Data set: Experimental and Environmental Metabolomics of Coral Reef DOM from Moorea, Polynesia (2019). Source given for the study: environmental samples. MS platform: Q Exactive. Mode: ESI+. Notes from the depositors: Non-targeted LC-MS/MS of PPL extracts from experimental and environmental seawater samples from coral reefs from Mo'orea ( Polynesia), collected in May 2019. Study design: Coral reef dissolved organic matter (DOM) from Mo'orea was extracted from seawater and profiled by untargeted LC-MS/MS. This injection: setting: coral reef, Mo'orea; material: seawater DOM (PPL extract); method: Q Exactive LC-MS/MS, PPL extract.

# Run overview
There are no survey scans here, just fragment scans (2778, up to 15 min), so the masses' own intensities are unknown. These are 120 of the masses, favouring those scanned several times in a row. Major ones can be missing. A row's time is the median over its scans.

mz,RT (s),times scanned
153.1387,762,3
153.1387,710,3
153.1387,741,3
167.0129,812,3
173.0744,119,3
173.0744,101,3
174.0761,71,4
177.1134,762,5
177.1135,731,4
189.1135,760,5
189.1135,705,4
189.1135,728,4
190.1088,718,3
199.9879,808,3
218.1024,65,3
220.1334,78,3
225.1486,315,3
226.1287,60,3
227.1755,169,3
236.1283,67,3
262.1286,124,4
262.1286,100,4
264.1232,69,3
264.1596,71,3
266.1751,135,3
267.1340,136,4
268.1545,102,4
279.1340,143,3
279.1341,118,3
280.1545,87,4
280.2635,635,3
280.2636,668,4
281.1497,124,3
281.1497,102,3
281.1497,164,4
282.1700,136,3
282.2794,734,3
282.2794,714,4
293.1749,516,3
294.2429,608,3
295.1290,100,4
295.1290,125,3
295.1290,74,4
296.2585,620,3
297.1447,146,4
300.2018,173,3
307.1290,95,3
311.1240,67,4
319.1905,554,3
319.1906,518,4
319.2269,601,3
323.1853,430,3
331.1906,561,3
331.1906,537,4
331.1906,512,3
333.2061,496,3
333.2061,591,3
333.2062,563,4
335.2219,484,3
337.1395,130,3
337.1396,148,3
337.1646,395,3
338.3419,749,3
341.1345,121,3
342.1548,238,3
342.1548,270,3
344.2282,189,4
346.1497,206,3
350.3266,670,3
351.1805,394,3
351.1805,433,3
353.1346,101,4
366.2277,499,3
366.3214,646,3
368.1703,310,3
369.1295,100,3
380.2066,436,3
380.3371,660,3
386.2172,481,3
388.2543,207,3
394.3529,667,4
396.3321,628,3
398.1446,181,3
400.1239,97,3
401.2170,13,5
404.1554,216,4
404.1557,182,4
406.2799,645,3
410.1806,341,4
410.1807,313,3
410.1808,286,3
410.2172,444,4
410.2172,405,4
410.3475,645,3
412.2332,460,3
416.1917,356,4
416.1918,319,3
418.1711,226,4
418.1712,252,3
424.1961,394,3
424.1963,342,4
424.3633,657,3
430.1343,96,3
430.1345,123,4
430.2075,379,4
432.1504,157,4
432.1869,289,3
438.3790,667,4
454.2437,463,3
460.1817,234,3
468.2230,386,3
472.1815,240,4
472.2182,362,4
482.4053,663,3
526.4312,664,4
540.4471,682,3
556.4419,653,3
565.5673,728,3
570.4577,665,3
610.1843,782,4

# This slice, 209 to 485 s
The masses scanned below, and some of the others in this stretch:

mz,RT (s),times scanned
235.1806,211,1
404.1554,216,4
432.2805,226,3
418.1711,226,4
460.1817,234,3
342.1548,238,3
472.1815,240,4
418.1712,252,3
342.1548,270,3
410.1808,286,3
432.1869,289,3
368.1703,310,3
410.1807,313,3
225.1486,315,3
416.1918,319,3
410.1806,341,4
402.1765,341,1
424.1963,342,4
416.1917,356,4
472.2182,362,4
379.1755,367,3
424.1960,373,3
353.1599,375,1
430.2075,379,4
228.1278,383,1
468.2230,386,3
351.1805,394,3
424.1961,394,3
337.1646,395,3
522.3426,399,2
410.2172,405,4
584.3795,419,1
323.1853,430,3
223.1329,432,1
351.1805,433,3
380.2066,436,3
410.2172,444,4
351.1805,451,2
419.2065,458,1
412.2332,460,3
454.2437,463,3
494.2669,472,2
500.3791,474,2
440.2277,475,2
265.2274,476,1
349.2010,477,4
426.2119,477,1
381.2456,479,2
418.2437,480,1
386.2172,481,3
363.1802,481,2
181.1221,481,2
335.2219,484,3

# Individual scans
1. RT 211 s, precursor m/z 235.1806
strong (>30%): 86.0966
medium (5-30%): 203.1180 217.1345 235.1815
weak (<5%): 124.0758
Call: Ion C14H23N2O+, likely [M+H]+ of C14H22N2O; structure open. Confidence 0.96.

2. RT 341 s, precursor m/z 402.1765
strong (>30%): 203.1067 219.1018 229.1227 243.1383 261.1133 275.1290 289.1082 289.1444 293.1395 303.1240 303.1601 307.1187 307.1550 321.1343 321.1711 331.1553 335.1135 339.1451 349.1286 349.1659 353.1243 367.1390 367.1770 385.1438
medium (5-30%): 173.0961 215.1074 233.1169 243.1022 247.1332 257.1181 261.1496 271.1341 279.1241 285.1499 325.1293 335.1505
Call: Losses from the precursor: H2O + NH3 to 367.1390. Assigned product ions: 367.1390 C18H23O8+, 349.1286 C18H21O7+, 339.1451 C17H23O7+, 321.1343 C17H21O6+. Ion C18H28NO9+, likely [M+NH4]+ of C18H24O9; structure open. Confidence 0.94.

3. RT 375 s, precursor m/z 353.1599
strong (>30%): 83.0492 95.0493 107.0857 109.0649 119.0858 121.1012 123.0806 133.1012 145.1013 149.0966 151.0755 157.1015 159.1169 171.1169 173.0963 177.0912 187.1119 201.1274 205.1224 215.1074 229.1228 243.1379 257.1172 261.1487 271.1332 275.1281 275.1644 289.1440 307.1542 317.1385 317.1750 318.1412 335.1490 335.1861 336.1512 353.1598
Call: Losses from the precursor: H2O to 335.1490, 2 H2O to 317.1385, CH2O2 to 307.1542, CH2O2 + H2O to 289.1440. Peaks explained: 335.1490 C18H23O6+, 317.1385 C18H21O5+, 289.1440 C17H21O4+. Ion C18H25O7+, likely [M+H]+ of C18H24O7; structure open. Confidence 0.86.

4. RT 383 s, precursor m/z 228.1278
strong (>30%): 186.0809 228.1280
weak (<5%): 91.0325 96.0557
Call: Fragments: 186.0809 C6H12N5S+, 96.0557 C4H6N3+, 91.0325 C2H7N2S+. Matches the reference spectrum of Ametryn. Formula C9H17N5S, ion [M+H]+, structure CCNc1nc(NC(C)C)nc(SC)n1.

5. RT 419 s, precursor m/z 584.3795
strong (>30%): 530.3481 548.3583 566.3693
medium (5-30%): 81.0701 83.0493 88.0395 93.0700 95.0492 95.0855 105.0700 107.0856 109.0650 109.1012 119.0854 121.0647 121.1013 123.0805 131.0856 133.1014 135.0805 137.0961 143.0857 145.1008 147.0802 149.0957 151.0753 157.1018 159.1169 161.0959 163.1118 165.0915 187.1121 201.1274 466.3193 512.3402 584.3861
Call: Assigned ions: 566.3693 C31H52NO8+, 548.3583 C31H50NO7+, 530.3481 C31H48NO6+, 107.0856 C8H11+. Ion C31H54NO9+, likely [M+H]+ of C31H53NO9; structure open. Confidence 0.70.

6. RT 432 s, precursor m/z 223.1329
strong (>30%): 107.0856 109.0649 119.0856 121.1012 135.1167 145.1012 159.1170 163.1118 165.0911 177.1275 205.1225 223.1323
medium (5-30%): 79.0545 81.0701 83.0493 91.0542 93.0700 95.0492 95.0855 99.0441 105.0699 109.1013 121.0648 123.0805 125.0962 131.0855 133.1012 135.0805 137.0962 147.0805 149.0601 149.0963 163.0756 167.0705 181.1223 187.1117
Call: Assigned product ions: 163.1118 C11H15O+, 109.0649 C7H9O+. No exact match. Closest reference: Eremofortin B, C=C(C)C1CC2(C)C(=CC1=O)C1OC1C(O)C2C ([M+H]+ 249.1485), shifted by -26.0157 (-C2H2). (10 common, 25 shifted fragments) Ion C13H19O3+, neutral C13H18O3. Most simply C2H2 fewer, position undetermined. The scaffold is a hypothesis.

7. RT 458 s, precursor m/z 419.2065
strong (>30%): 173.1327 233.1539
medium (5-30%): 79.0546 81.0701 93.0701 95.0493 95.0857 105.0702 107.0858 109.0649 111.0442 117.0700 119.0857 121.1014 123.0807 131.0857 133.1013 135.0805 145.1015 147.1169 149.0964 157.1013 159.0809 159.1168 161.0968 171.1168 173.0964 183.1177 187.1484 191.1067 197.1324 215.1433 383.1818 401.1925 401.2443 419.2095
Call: Fragments: 233.1539 C15H21O2+, 187.1484 C14H19+, 173.1327 C13H17+, 131.0857 C10H11+. Ion C23H31O7+, likely [M+H]+ of C23H30O7; structure open. Confidence 0.74.

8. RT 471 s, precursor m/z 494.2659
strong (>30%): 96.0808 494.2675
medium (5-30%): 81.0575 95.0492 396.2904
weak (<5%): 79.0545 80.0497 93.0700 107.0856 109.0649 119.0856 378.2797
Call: Formula candidates: C26H41NO6P+, score 0.60; C28H36N3O5+, score 0.19. If right, neutral C26H40NO6P, [M+H]+. Assuming C26H41NO6P+: assigned ions: 396.2904 C26H38NO2+, 96.0808 C6H10N+, 95.0492 C6H7O+. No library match.

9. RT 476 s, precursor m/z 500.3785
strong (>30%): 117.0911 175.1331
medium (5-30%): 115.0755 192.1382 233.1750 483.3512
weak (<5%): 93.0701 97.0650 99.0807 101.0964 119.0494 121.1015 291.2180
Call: Assigned product ions: 233.1750 C12H25O4+, 175.1331 C9H19O3+, 117.0911 C6H13O2+. Likely PPG (8), CC(O)COC(C)COC(C)COC(C)COC(C)COC(C)COC(C)COC(C)CO (C24H50O9, [M+NH4]+). Confidence 0.74.
Ranked candidates for C24H50O9 [M+NH4]+:
- PPG (8), CC(O)COC(C)COC(C)COC(C)COC(C)COC(C)COC(C)COC(C)CO, p=0.74
- OCCCOCCCOCCCOCCCOCCCOCCCOCCCOCCCO, p=0.05
- CC(O)COC(C)COC(C)COC(C)COCC(C)OCC(C)OCC(C)OCC(C)O, p=0.04
- none of these, p=0.17

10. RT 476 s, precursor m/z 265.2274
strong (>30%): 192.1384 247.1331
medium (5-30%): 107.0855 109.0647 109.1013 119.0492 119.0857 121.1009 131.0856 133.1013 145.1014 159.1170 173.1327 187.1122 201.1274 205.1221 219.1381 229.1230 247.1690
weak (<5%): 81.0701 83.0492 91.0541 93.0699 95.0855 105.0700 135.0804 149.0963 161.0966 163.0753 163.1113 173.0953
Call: Ion formula probably C16H29N2O+. The call may need more than this one scan. Confidence 0.66.

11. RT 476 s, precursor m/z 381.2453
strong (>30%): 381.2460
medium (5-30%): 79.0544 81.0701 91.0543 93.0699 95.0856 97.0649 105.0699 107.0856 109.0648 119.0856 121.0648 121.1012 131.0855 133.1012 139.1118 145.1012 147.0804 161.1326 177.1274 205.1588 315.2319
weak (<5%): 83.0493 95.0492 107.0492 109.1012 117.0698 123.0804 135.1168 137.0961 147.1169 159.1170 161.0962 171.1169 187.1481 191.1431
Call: Ion formula probably C19H35NNaO5+. The selected precursor is its M+1 isotope peak. Confidence 0.58.

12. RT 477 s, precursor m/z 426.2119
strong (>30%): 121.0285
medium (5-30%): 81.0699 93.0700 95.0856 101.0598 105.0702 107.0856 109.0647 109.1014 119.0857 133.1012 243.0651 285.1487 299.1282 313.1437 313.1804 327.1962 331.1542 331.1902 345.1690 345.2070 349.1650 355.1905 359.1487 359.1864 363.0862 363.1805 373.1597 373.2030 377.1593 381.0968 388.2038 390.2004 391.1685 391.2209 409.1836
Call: Ion C21H32NO8+, likely [M+NH4]+ of C21H28O8; structure open. Confidence 0.85.

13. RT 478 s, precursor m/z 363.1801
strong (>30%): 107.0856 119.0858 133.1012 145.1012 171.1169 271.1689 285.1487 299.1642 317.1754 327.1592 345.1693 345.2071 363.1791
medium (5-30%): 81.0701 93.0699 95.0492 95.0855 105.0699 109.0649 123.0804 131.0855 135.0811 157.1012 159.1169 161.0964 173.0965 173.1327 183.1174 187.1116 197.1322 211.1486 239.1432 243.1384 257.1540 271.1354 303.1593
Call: Losses from the precursor: H2O to 345.1693, 2 H2O to 327.1592, CH2O2 to 317.1754, CH2O2 + H2O to 299.1642. Assigned product ions: 345.1693 C20H25O5+, 119.0858 C9H11+, 107.0856 C8H11+. Ion C20H27O6+, likely [M+H]+ of C20H26O6; structure open. Confidence 0.83.

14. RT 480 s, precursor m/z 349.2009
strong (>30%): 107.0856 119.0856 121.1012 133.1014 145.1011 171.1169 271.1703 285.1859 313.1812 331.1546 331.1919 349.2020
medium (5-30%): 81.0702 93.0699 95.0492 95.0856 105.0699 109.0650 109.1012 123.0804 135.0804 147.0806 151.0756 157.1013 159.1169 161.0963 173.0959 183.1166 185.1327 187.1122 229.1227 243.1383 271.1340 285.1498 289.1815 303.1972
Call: Losses from the precursor: CH2O2 + H2O to 285.1859. Assigned ions: 285.1859 C19H25O2+, 271.1703 C18H23O2+, 171.1169 C13H15+, 121.1012 C9H13+, 119.0856 C9H11+, 107.0856 C8H11+. Ion C20H29O5+, likely [M+H]+ of C20H28O5; structure open. Confidence 0.89.

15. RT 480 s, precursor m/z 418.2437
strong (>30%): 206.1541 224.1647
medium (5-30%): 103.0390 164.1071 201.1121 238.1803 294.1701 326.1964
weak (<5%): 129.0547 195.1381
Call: Losses from the precursor: C6H12O6 to 238.1803. Peaks explained: 238.1803 C14H24NO2+, 224.1647 C13H22NO2+, 206.1541 C13H20NO+. Ion formula probably C20H36NO8+. Confidence 0.74.

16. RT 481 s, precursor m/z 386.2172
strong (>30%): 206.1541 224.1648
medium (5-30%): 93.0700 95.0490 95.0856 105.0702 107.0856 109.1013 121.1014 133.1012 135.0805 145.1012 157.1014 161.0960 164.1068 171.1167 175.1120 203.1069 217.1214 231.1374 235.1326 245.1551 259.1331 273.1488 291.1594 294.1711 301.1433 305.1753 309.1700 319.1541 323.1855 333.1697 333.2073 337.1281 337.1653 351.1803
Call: Losses from the precursor: H2O + NH3 to 351.1803, C6H10O5 to 224.1648, C6H12O6 to 206.1541. Peaks explained: 351.1803 C19H27O6+, 224.1648 C13H22NO2+, 206.1541 C13H20NO+, 203.1069 C13H15O2+. Ion C19H32NO7+, likely [M+H]+ of C19H31NO7; structure open. Confidence 0.89.

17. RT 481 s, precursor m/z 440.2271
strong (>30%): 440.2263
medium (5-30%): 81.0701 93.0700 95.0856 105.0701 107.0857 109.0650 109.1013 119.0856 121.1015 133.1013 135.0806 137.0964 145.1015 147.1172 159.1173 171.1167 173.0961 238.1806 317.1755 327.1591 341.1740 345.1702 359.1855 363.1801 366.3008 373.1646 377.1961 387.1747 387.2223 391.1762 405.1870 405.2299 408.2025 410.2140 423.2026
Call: Assigned ions: 423.2026 C22H31O8+, 391.1762 C21H27O7+, 238.1806 C14H24NO2+. The ion is C22H34NO8+. Confidence 1.00.

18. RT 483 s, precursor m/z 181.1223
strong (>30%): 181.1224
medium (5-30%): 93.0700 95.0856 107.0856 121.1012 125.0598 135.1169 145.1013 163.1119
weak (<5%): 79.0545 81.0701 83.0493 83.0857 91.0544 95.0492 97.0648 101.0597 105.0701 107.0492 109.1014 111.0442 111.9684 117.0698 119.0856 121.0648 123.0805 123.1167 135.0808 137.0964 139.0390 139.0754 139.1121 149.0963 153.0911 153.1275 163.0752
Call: Losses from the precursor: H2O to 163.1119, CH2O2 to 135.1169, C4H8 to 125.0598, C2H4O2 to 121.1012. Assigned ions: 163.1119 C11H15O+, 135.1169 C10H15+, 121.1012 C9H13+. Likely Dihydroactinidiolide, CC1(C)CCCC2(C)OC(=O)C=C12 (C11H16O2, [M+H]+). Confidence 0.82. Class: Benzofurans.
Ranked candidates for C11H16O2 [M+H]+:
- Dihydroactinidiolide, CC1(C)CCCC2(C)OC(=O)C=C12, p=0.82
- none of these, p=0.18

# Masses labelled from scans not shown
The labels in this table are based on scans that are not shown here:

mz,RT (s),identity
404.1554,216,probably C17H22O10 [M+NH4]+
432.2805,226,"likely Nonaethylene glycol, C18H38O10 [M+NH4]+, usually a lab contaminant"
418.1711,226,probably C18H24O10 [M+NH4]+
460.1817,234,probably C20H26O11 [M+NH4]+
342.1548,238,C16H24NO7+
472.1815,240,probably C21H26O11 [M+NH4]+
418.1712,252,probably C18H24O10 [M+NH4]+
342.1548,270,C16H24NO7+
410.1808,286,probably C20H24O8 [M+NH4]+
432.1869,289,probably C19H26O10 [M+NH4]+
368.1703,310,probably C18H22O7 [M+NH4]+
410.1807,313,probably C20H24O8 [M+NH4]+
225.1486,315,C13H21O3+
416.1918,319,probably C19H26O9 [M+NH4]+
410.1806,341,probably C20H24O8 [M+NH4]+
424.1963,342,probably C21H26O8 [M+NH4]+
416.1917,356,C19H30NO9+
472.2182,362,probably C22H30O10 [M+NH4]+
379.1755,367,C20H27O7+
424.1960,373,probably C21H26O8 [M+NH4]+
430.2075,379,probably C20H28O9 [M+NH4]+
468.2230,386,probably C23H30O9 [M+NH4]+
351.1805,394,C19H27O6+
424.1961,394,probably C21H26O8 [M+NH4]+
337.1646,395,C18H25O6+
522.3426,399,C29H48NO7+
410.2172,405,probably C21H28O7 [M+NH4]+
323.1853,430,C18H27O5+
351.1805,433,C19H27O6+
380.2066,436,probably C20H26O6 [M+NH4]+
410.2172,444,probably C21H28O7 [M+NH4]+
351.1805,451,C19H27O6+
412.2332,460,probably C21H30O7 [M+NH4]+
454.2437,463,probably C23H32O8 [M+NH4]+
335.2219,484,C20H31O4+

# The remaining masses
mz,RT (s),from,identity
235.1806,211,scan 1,probably C14H22N2O [M+H]+
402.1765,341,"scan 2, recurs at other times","probably C18H24O9 [M+NH4]+ (perhaps background, or a peak's tail)"
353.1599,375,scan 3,probably C18H24O7 [M+H]+
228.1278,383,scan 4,"putatively Ametryn, C9H17N5S [M+H]+"
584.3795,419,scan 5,probably C31H53NO9 [M+H]+
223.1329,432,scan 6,probably C13H18O3 [M+H]+
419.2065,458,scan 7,probably C23H30O7 [M+H]+
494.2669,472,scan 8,not assigned
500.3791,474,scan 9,"likely PPG (8), C24H50O9 [M+NH4]+, usually a lab contaminant"
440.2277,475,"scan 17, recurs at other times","C22H34NO8+ (perhaps background, or a peak's tail)"
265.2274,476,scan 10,tentatively C16H29N2O+
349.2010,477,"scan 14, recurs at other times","probably C20H28O5 [M+H]+ (perhaps background, or a peak's tail)"
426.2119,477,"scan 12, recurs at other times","probably C21H28O8 [M+NH4]+ (perhaps background, or a peak's tail)"
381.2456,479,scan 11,perhaps an isotope peak of C19H35NNaO5+
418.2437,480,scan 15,tentatively C20H36NO8+
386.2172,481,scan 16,probably C19H31NO7 [M+H]+
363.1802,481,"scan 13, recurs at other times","probably C20H26O6 [M+H]+ (perhaps background, or a peak's tail)"
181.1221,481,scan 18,"likely Dihydroactinidiolide, C11H16O2 [M+H]+"